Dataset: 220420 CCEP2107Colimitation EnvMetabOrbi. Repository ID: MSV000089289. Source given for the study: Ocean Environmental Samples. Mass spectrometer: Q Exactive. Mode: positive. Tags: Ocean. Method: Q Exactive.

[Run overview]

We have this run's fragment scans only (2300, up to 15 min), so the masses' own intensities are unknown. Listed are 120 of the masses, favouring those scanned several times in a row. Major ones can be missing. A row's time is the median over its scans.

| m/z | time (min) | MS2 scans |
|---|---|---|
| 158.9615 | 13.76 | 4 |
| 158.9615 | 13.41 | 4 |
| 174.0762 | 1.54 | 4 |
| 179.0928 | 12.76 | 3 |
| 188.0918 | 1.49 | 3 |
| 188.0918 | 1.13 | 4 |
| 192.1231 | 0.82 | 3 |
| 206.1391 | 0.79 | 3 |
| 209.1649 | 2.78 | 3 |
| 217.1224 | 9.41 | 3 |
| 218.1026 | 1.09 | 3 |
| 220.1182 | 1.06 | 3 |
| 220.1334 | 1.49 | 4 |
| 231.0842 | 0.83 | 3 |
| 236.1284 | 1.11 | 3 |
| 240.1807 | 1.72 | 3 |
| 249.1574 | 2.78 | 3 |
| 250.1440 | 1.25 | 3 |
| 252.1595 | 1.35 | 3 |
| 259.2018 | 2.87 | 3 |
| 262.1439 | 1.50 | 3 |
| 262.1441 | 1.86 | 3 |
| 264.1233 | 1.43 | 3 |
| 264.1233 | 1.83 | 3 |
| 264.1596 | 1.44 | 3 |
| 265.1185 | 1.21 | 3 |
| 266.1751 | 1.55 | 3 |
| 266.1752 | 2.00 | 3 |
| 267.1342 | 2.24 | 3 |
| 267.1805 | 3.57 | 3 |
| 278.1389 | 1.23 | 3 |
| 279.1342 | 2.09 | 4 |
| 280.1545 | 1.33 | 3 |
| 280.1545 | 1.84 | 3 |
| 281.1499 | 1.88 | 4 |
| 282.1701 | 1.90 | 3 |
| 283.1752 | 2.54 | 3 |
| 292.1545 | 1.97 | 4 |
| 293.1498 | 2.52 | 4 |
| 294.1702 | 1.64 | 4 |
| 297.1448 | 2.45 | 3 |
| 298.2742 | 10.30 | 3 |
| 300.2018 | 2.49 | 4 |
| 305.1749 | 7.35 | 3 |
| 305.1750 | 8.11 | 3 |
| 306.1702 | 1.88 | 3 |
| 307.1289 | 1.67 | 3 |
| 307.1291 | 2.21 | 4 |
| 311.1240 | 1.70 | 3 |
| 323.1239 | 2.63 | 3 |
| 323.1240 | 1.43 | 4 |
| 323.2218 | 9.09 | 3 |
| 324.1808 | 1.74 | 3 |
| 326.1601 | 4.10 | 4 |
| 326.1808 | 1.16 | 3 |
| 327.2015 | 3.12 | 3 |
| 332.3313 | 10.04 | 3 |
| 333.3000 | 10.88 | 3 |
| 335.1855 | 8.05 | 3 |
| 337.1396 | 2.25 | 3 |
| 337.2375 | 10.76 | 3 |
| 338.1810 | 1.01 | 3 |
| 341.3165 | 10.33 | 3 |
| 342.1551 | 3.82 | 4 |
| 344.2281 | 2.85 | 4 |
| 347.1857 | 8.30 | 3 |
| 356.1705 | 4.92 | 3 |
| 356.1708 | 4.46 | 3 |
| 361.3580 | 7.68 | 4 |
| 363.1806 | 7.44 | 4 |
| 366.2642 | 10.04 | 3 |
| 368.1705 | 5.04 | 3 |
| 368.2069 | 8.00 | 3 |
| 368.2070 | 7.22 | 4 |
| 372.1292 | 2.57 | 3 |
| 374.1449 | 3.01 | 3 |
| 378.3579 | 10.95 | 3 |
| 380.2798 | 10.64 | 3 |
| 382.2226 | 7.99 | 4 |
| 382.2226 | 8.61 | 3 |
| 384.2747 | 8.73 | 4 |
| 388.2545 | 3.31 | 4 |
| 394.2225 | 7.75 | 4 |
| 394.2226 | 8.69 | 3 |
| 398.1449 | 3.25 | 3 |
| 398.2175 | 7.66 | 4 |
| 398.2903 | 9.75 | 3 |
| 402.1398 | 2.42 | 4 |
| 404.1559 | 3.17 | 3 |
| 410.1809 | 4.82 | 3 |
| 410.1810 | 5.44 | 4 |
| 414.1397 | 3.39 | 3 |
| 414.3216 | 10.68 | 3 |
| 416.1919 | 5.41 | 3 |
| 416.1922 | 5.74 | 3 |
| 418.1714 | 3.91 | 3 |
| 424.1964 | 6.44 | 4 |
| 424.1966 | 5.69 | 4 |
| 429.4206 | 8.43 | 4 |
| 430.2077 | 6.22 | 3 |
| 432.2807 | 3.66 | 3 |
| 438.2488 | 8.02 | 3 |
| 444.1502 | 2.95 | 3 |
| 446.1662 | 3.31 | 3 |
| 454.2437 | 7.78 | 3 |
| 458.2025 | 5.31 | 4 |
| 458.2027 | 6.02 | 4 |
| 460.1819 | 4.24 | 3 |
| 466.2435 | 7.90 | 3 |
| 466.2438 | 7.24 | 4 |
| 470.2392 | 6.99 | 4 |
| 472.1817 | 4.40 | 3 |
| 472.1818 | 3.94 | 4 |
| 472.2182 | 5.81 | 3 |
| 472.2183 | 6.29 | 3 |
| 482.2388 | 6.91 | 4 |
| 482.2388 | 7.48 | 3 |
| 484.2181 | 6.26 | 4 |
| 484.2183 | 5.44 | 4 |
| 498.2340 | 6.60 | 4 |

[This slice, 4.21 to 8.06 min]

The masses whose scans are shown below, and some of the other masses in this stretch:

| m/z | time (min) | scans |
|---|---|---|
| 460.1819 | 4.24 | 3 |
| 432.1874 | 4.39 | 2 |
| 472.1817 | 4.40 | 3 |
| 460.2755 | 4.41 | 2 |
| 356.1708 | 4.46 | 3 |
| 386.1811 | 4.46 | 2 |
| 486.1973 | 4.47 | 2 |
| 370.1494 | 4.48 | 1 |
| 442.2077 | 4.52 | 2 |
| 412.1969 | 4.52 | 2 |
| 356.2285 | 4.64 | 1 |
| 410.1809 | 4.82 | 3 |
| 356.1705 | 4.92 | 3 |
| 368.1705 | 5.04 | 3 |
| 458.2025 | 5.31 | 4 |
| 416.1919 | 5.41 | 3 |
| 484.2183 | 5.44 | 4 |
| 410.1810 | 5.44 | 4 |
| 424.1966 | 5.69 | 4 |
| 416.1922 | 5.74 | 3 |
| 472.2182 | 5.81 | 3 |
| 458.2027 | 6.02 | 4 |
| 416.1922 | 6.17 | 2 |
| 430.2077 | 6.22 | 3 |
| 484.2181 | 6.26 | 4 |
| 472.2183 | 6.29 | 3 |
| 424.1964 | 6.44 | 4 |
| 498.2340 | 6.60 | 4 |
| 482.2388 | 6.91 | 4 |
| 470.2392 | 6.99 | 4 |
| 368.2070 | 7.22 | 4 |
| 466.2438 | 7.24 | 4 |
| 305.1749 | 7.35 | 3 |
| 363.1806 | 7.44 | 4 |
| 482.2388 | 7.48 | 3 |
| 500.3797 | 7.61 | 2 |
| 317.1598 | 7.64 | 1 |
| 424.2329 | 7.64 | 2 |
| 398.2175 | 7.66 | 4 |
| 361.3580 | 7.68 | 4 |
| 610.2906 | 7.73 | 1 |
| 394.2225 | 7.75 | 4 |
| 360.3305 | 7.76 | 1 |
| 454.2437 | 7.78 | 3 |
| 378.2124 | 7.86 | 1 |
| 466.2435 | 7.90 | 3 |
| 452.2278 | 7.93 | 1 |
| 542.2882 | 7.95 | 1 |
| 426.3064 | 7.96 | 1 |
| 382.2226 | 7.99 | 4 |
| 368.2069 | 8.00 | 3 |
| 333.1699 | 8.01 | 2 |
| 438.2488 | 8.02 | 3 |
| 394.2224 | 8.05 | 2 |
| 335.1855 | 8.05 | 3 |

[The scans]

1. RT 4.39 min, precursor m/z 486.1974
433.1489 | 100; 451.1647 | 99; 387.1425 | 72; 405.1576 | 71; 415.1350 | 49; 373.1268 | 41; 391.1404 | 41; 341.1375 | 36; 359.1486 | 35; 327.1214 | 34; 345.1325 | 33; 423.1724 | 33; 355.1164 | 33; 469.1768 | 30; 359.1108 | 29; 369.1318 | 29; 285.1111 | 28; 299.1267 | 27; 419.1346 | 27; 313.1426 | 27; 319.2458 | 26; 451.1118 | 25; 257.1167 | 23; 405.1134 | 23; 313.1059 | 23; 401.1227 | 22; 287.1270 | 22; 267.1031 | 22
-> Likely formula C22H28O11 ([M+NH4]+, ion C22H32NO11+).

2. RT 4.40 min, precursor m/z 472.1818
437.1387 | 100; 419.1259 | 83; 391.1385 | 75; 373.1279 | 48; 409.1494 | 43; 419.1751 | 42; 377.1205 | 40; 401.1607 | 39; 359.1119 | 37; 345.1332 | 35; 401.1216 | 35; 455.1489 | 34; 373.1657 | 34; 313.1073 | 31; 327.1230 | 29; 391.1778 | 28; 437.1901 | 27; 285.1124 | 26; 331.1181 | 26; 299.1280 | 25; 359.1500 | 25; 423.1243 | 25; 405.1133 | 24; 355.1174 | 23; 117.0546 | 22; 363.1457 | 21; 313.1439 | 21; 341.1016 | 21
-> Likely formula C21H26O11 ([M+NH4]+, ion C21H30NO11+).

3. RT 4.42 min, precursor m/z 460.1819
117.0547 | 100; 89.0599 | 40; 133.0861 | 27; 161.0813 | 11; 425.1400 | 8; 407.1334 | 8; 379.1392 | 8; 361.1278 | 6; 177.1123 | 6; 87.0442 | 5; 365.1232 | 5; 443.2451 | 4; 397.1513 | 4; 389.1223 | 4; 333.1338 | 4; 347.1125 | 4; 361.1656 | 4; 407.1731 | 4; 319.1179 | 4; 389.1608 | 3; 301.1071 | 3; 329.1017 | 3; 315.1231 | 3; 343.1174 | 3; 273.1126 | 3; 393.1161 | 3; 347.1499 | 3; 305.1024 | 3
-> Likely formula C20H26O11 ([M+NH4]+, ion C20H30NO11+). A better scan would help confirm this. Estimated probability 0.91.
Assigned peaks: 87.0442 C4H7O2+; 89.0599 C4H9O2+; 117.0547 C5H9O3+; 133.0861 C6H13O3+; 161.0813 C7H13O4+; 177.1123 C8H17O4+; 361.1278 C19H21O7+; 365.1232 C18H21O8+; 379.1392 C19H23O8+; 407.1334 C20H23O9+ (loss of 2 H2O + NH3)

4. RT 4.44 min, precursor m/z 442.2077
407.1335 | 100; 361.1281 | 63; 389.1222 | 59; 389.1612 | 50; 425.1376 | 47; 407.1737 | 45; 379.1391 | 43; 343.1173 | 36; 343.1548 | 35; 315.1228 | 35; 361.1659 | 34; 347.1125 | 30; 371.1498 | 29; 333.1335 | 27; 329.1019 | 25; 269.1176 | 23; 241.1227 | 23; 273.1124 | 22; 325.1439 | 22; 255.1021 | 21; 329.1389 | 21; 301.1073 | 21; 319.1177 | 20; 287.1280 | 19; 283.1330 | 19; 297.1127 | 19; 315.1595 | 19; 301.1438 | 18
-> Likely formula C21H28O9 ([M+NH4]+, ion C21H32NO9+). Estimated probability 0.92.
Assigned peaks: 241.1227 C16H17O2+; 283.1330 C18H19O3+; 297.1127 C18H17O4+; 301.1438 C18H21O4+; 315.1228 C18H19O5+; 315.1595 C19H23O4+; 325.1439 C20H21O4+; 329.1019 C18H17O6+; 329.1389 C19H21O5+; 333.1335 C18H21O6+; 343.1173 C19H19O6+; 343.1548 C20H23O5+; 347.1125 C18H19O7+; 361.1281 C19H21O7+; 361.1659 C20H25O6+; 371.1498 C21H23O6+; 379.1391 C19H23O8+

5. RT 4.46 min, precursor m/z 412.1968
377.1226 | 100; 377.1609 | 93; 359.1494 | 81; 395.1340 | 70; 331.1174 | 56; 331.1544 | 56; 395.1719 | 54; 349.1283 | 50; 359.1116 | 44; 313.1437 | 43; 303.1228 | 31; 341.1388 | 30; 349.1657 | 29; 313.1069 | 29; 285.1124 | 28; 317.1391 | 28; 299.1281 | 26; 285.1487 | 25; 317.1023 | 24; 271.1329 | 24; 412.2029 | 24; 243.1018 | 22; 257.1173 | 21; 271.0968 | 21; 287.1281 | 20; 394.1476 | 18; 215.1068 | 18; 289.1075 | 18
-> Likely formula C20H26O8 ([M+NH4]+, ion C20H30NO8+). Estimated probability 0.96.
Assigned peaks: 215.1068 C14H15O2+ (loss of C6H15NO6); 271.1329 C17H19O3+; 285.1124 C17H17O4+; 285.1487 C18H21O3+; 287.1281 C17H19O4+; 299.1281 C18H19O4+; 303.1228 C17H19O5+; 313.1069 C18H17O5+; 313.1437 C19H21O4+; 317.1023 C17H17O6+; 317.1391 C18H21O5+; 331.1174 C18H19O6+; 331.1544 C19H23O5+; 341.1388 C20H21O5+; 349.1283 C18H21O7+; 349.1657 C19H25O6+ (loss of CH5NO2); 359.1494 C20H23O6+ (loss of 2 H2O + NH3); 377.1609 C20H25O7+ (loss of H2O + NH3)

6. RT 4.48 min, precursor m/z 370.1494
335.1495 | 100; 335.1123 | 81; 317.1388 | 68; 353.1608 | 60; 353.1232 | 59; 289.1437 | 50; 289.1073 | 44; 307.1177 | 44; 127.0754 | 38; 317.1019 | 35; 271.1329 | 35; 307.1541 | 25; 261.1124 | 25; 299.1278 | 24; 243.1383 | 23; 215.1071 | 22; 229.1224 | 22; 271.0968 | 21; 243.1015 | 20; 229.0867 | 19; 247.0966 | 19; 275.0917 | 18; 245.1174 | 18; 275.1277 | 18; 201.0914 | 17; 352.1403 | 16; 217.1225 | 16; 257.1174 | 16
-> Likely formula C17H20O8 ([M+NH4]+, ion C17H24NO8+). Estimated probability 0.87.
Assigned peaks: 127.0754 C7H11O2+; 201.0914 C13H13O2+ (loss of C4H11NO6); 215.1071 C14H15O2+ (loss of C3H9NO6); 217.1225 C14H17O2+ (loss of C3H7NO6); 229.0867 C14H13O3+; 229.1224 C15H17O2+ (loss of C2H7NO6); 243.1015 C15H15O3+; 243.1383 C16H19O2+ (loss of CH5NO6); 245.1174 C15H17O3+ (loss of C2H7NO5); 247.0966 C14H15O4+ (loss of C3H9NO4); 257.1174 C16H17O3+; 261.1124 C15H17O4+ (loss of C2H7NO4); 271.0968 C16H15O4+; 275.0917 C15H15O5+; 275.1277 C16H19O4+ (loss of CH5NO4); 289.1073 C16H17O5+; 307.1177 C16H19O6+ (loss of CH5NO2); 317.1019 C17H17O6+ (loss of 2 H2O + NH3); 335.1123 C17H19O7+ (loss of H2O + NH3); 352.1403 C17H22NO7+ (loss of H2O); 353.1232 C17H21O8+ (loss of NH3)

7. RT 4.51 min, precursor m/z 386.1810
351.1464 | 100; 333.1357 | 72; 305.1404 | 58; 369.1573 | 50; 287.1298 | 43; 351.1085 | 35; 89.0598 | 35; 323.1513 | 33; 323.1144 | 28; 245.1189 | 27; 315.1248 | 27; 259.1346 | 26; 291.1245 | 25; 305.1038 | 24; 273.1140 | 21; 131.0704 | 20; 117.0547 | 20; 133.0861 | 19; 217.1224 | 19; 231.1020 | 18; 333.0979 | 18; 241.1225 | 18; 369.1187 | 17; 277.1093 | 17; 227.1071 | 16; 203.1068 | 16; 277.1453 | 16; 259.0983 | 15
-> Ion formula C18H28NO8+; adduct and structure open. A better scan would help confirm this.

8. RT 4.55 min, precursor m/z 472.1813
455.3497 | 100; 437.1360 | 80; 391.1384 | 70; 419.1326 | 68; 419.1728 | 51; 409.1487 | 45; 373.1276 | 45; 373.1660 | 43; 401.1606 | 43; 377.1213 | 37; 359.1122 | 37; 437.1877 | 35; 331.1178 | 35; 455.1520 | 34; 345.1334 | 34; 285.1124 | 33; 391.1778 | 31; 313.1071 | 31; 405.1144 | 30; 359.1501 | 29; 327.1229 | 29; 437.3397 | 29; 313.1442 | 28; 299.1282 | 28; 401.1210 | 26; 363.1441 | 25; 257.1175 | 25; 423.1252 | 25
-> Likely formula C21H26O11 ([M+NH4]+, ion C21H30NO11+). Estimated probability 0.91.
Assigned peaks: 257.1175 C16H17O3+; 299.1282 C18H19O4+; 313.1071 C18H17O5+; 313.1442 C19H21O4+; 327.1229 C19H19O5+; 331.1178 C18H19O6+; 345.1334 C19H21O6+; 359.1122 C19H19O7+; 359.1501 C20H23O6+; 363.1441 C19H23O7+ (loss of C2H7NO4); 373.1276 C20H21O7+; 391.1384 C20H23O8+; 409.1487 C20H25O9+ (loss of CH5NO2)

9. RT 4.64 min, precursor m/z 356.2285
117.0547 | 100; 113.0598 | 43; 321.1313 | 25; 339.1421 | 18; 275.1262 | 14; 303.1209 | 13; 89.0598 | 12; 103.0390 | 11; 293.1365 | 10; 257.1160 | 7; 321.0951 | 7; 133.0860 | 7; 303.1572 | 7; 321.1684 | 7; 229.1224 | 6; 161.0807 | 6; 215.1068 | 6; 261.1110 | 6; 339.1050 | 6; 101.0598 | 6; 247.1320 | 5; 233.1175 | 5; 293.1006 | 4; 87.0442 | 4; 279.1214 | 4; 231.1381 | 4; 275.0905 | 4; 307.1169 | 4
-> Likely formula C15H30O8 ([M+NH4]+, ion C15H34NO8+). A better scan would help confirm this. Estimated probability 0.91.
Assigned peaks: 87.0442 C4H7O2+; 89.0598 C4H9O2+; 101.0598 C5H9O2+; 103.0390 C4H7O3+; 113.0598 C6H9O2+; 117.0547 C5H9O3+; 133.0860 C6H13O3+; 161.0807 C7H13O4+

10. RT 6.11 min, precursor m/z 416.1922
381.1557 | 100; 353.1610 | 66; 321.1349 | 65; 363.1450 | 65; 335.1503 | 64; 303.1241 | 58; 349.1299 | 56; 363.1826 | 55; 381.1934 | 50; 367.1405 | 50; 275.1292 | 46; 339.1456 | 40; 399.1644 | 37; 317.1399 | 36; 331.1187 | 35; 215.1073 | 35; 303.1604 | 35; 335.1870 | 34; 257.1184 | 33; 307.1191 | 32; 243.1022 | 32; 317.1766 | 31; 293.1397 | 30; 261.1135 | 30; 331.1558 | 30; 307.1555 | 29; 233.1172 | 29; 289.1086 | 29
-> Likely formula C19H26O9 ([M+NH4]+, ion C19H30NO9+).

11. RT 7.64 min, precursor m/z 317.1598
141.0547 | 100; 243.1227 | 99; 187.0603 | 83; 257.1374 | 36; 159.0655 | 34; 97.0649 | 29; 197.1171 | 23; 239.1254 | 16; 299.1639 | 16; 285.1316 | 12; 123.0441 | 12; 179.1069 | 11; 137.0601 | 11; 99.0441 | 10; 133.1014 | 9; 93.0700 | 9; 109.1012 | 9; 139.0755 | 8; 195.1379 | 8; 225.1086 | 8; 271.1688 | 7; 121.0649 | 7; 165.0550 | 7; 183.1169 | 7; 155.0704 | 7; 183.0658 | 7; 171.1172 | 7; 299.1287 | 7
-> Likely formula C15H24O7 ([M+H]+, ion C15H25O7+). Estimated probability 0.89.
Assigned peaks: 93.0700 C7H9+; 97.0649 C6H9O+; 99.0441 C5H7O2+; 109.1012 C8H13+; 121.0649 C8H9O+ (loss of C7H16O6); 123.0441 C7H7O2+ (loss of C8H18O5); 133.1014 C10H13+ (loss of C5H12O7); 137.0601 C8H9O2+ (loss of C7H16O5); 139.0755 C8H11O2+ (loss of C7H14O5); 141.0547 C7H9O3+ (loss of C8H16O4); 155.0704 C8H11O3+ (loss of C7H14O4); 159.0655 C7H11O4+ (loss of C8H14O3); 165.0550 C9H9O3+; 171.1172 C13H15+; 179.1069 C11H15O2+ (loss of C4H10O5); 183.0658 C9H11O4+ (loss of C6H14O3); 183.1169 C14H15+; 187.0603 C8H11O5+ (loss of C7H14O2); 195.1379 C12H19O2+ (loss of C3H6O5); 197.1171 C11H17O3+ (loss of C4H8O4); 243.1227 C12H19O5+ (loss of C3H6O2)

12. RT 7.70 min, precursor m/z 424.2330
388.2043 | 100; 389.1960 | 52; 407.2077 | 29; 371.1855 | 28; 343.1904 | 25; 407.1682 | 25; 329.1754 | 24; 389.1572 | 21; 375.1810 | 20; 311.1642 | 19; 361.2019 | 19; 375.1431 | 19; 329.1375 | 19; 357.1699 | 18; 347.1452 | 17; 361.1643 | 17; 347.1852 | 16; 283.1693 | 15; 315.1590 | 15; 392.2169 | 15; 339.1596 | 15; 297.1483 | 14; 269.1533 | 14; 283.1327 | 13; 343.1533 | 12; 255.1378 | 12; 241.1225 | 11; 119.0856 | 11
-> Likely formula C22H30O7 ([M+NH4]+, ion C22H34NO7+). Estimated probability 0.94.
Assigned peaks: 119.0856 C9H11+; 283.1693 C19H23O2+; 297.1483 C19H21O3+; 311.1642 C20H23O3+; 315.1590 C19H23O4+; 329.1754 C20H25O4+; 339.1596 C21H23O4+; 343.1904 C21H27O4+; 347.1852 C20H27O5+ (loss of C2H7NO2); 357.1699 C21H25O5+; 361.1643 C20H25O6+; 361.2019 C21H29O5+ (loss of CH5NO2); 371.1855 C22H27O5+ (loss of 2 H2O + NH3); 375.1810 C21H27O6+; 389.1960 C22H29O6+ (loss of H2O + NH3); 407.2077 C22H31O7+ (loss of NH3)

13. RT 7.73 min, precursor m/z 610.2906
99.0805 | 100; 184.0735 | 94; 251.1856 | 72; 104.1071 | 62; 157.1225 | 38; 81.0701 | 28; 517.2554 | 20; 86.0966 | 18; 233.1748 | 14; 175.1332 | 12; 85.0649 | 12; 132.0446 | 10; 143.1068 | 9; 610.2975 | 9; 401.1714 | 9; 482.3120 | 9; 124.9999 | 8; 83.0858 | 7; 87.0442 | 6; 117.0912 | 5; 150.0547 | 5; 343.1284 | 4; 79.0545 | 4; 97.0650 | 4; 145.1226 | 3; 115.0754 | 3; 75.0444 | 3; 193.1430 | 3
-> Ranked ion formulas (unconfirmed): C32H46NNaO7P+ 0.19. Fragments with one fitting formula: 157.1225 C9H17O2+, 143.1068 C8H15O2+, 104.1071 C5H14NO+, 99.0805 C6H11O+, 87.0442 C4H7O2+, 86.0966 C5H12N+, 85.0649 C5H9O+, 83.0858 C6H11+, 81.0701 C6H9+. Possible markers: 104.1071 (choline).

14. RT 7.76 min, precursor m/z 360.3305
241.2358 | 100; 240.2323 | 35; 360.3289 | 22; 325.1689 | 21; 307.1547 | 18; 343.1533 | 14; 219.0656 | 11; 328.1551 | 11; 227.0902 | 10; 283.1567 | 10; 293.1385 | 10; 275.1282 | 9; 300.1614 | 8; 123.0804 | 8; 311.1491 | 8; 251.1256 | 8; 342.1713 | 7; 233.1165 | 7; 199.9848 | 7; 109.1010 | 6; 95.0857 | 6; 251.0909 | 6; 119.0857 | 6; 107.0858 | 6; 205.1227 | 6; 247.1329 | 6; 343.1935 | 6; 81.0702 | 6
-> Tentative composition C20H43N2O3+. The selected precursor is its M+1 isotope peak.

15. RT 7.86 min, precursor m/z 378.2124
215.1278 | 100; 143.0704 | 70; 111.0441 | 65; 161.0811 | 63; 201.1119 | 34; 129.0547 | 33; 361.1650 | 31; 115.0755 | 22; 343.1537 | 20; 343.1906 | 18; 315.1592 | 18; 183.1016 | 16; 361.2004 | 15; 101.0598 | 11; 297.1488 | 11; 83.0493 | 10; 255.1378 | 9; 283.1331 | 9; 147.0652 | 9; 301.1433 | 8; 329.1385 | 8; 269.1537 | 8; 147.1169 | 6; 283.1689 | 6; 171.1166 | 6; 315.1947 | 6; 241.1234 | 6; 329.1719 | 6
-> Tentatively 9-[2-(5-carboxypentanoyloxy)ethoxy]-9-oxononanoic acid, O=C(O)CCCCCCCC(=O)OCCOC(=O)CCCCC(=O)O or a related isomer (C17H28O8, [M+NH4]+). Estimated probability 0.50.
Assigned peaks: 83.0493 C5H7O+; 101.0598 C5H9O2+; 111.0441 C6H7O2+; 115.0755 C6H11O2+; 129.0547 C6H9O3+; 143.0704 C7H11O3+; 147.0652 C6H11O4+; 147.1169 C11H15+; 161.0811 C7H13O4+; 171.1166 C13H15+; 183.1016 C10H15O3+ (loss of C7H17NO5); 201.1119 C10H17O4+ (loss of C7H15NO4); 215.1278 C11H19O4+ (loss of C6H13NO4)

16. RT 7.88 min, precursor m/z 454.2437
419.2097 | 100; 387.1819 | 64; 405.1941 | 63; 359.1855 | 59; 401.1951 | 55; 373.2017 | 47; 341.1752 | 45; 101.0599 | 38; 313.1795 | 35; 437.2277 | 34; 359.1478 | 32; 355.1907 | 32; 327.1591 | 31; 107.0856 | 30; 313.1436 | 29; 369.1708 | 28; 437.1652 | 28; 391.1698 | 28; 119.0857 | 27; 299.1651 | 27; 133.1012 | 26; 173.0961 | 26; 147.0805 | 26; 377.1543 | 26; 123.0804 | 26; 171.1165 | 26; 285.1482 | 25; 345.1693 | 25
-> Likely formula C23H32O8 ([M+NH4]+, ion C23H36NO8+). Estimated probability 0.95.
Assigned peaks: 101.0599 C5H9O2+; 107.0856 C8H11+; 119.0857 C9H11+; 123.0804 C8H11O+; 133.1012 C10H13+; 147.0805 C10H11O+; 171.1165 C13H15+; 173.0961 C12H13O+; 313.1795 C20H25O3+; 327.1591 C20H23O4+; 341.1752 C21H25O4+; 345.1693 C20H25O5+; 355.1907 C22H27O4+; 359.1855 C21H27O5+; 369.1708 C22H25O5+; 373.2017 C22H29O5+

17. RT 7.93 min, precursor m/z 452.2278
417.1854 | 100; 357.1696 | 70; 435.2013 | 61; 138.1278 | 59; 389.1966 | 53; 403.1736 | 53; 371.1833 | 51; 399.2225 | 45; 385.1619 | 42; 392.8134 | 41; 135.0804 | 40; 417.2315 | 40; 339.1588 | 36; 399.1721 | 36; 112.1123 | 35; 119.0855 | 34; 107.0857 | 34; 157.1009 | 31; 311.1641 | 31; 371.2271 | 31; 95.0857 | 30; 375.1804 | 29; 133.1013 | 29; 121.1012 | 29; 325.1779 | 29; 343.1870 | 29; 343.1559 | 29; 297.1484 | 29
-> Ion formula C23H34NO8+; adduct and structure open. Estimated probability 1.00.
Assigned peaks: 95.0857 C7H11+; 107.0857 C8H11+; 119.0855 C9H11+; 121.1012 C9H13+; 133.1013 C10H13+; 135.0804 C9H11O+; 157.1009 C12H13+; 311.1641 C20H23O3+; 339.1588 C21H23O4+; 357.1696 C21H25O5+; 375.1804 C21H27O6+ (loss of C2H7NO2); 389.1966 C22H29O6+ (loss of CH5NO2); 435.2013 C23H31O8+ (loss of NH3)

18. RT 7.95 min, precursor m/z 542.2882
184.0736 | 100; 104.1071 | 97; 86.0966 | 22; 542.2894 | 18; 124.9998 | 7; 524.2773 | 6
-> Ranked ion formulas (unconfirmed): C27H45NO8P+ 0.86. Assuming C27H45NO8P+: peaks explained: 524.2773 C27H43NO7P+, 184.0736 C5H15NO4P+, 124.9998 C2H6O4P+, 104.1071 C5H14NO+, 86.0966 C5H12N+.

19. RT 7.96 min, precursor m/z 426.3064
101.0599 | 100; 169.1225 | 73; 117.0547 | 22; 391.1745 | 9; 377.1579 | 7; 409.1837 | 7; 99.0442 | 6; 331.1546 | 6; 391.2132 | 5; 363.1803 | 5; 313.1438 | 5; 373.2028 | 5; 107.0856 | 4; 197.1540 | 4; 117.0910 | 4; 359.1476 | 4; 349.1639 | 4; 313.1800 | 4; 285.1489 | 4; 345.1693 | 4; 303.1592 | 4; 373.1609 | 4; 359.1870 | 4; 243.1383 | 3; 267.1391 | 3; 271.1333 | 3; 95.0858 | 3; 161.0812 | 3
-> Likely formula C20H40O8 ([M+NH4]+, ion C20H44NO8+). A better scan would help confirm this. Estimated probability 0.89.
Assigned peaks: 99.0442 C5H7O2+; 101.0599 C5H9O2+; 107.0856 C8H11+; 117.0547 C5H9O3+; 117.0910 C6H13O2+; 169.1225 C10H17O2+; 197.1540 C12H21O2+

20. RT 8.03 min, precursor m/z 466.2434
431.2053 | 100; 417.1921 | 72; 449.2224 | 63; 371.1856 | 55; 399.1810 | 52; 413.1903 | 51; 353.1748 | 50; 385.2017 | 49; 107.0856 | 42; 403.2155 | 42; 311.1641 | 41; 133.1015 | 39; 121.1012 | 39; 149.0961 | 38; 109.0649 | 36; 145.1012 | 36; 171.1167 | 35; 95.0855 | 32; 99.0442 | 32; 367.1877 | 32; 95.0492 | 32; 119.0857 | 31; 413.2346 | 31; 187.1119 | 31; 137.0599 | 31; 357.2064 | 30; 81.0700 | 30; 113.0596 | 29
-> Likely formula C24H32O8 ([M+NH4]+, ion C24H36NO8+). Estimated probability 0.95.
Assigned peaks: 81.0700 C6H9+; 95.0492 C6H7O+; 95.0855 C7H11+; 99.0442 C5H7O2+; 107.0856 C8H11+; 109.0649 C7H9O+; 113.0596 C6H9O2+; 119.0857 C9H11+; 121.1012 C9H13+; 133.1015 C10H13+; 137.0599 C8H9O2+; 145.1012 C11H13+; 149.0961 C10H13O+; 171.1167 C13H15+; 187.1119 C13H15O+; 353.1748 C22H25O4+; 357.2064 C22H29O4+ (loss of C2H7NO4); 371.1856 C22H27O5+; 385.2017 C23H29O5+; 399.1810 C23H27O6+; 417.1921 C23H29O7+

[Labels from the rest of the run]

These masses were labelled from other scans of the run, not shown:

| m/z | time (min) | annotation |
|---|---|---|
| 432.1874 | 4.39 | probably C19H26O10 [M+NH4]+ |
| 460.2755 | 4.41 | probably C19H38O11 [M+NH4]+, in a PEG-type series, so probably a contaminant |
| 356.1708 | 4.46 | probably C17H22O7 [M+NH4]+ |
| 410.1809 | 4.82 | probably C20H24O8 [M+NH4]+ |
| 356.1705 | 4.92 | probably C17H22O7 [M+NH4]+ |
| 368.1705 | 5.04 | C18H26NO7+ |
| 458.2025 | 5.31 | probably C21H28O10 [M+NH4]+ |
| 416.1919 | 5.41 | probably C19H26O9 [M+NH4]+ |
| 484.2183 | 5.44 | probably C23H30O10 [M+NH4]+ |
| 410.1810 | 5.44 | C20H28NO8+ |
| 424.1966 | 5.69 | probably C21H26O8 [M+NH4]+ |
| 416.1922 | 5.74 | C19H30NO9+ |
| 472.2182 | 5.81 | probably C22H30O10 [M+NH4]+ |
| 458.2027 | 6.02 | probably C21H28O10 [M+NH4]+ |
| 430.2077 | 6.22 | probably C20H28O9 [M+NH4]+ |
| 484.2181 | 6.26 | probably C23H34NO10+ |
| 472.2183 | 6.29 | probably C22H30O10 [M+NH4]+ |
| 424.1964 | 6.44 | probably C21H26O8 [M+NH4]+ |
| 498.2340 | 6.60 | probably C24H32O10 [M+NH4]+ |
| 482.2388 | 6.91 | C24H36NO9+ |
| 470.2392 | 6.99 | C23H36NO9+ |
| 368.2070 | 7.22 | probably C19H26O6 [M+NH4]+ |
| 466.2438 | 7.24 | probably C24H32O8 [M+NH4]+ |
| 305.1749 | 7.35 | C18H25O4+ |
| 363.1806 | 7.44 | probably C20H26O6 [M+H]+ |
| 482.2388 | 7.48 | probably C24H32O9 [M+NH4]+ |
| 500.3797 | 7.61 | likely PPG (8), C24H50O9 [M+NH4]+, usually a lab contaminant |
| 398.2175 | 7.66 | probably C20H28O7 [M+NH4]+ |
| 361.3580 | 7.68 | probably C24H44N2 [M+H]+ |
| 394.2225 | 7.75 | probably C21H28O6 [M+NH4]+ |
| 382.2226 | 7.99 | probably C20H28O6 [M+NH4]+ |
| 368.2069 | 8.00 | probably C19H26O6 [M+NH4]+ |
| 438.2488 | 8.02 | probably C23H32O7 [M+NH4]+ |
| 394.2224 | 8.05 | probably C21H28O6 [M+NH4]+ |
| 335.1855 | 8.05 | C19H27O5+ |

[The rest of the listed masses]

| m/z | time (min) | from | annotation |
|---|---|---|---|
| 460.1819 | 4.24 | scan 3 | probably C20H26O11 [M+NH4]+ |
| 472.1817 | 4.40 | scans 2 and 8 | probably C21H26O11 [M+NH4]+ |
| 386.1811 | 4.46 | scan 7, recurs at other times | probably C18H28NO8+ (perhaps background, or a peak's tail) |
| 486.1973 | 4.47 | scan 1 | probably C22H28O11 [M+NH4]+ |
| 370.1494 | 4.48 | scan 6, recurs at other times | probably C17H20O8 [M+NH4]+ (perhaps background, or a peak's tail) |
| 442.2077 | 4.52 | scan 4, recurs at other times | probably C21H28O9 [M+NH4]+ (perhaps background, or a peak's tail) |
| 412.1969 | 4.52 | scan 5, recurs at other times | probably C20H26O8 [M+NH4]+ (perhaps background, or a peak's tail) |
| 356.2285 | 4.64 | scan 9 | probably C15H30O8 [M+NH4]+ |
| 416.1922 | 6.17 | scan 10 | probably C19H26O9 [M+NH4]+ |
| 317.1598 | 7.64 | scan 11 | probably C15H24O7 [M+H]+ |
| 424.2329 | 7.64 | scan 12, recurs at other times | probably C22H30O7 [M+NH4]+ (perhaps background, or a peak's tail) |
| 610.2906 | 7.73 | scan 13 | not assigned |
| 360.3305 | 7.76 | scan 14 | perhaps an isotope peak of C20H43N2O3+ |
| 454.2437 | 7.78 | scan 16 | probably C23H32O8 [M+NH4]+ |
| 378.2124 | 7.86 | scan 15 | tentatively 9-[2-(5-carboxypentanoyloxy)ethoxy]-9-oxononanoic acid or an isomer, C17H28O8 [M+NH4]+, usually a lab contaminant |
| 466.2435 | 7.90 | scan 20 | probably C24H32O8 [M+NH4]+ |
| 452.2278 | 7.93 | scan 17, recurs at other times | C23H34NO8+ (perhaps background, or a peak's tail) |
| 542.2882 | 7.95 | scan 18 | not assigned |
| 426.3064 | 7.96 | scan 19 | probably C20H40O8 [M+NH4]+ |
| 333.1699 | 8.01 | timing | probably [M+H-H2O]+ of the molecule that gives 368.2069 (C19H26O6) |

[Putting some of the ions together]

- At 8.00 min, 2 masses probably come from one molecule, C19H26O6: 368.2069 [M+NH4]+ and 333.1699 [M+H-H2O]+.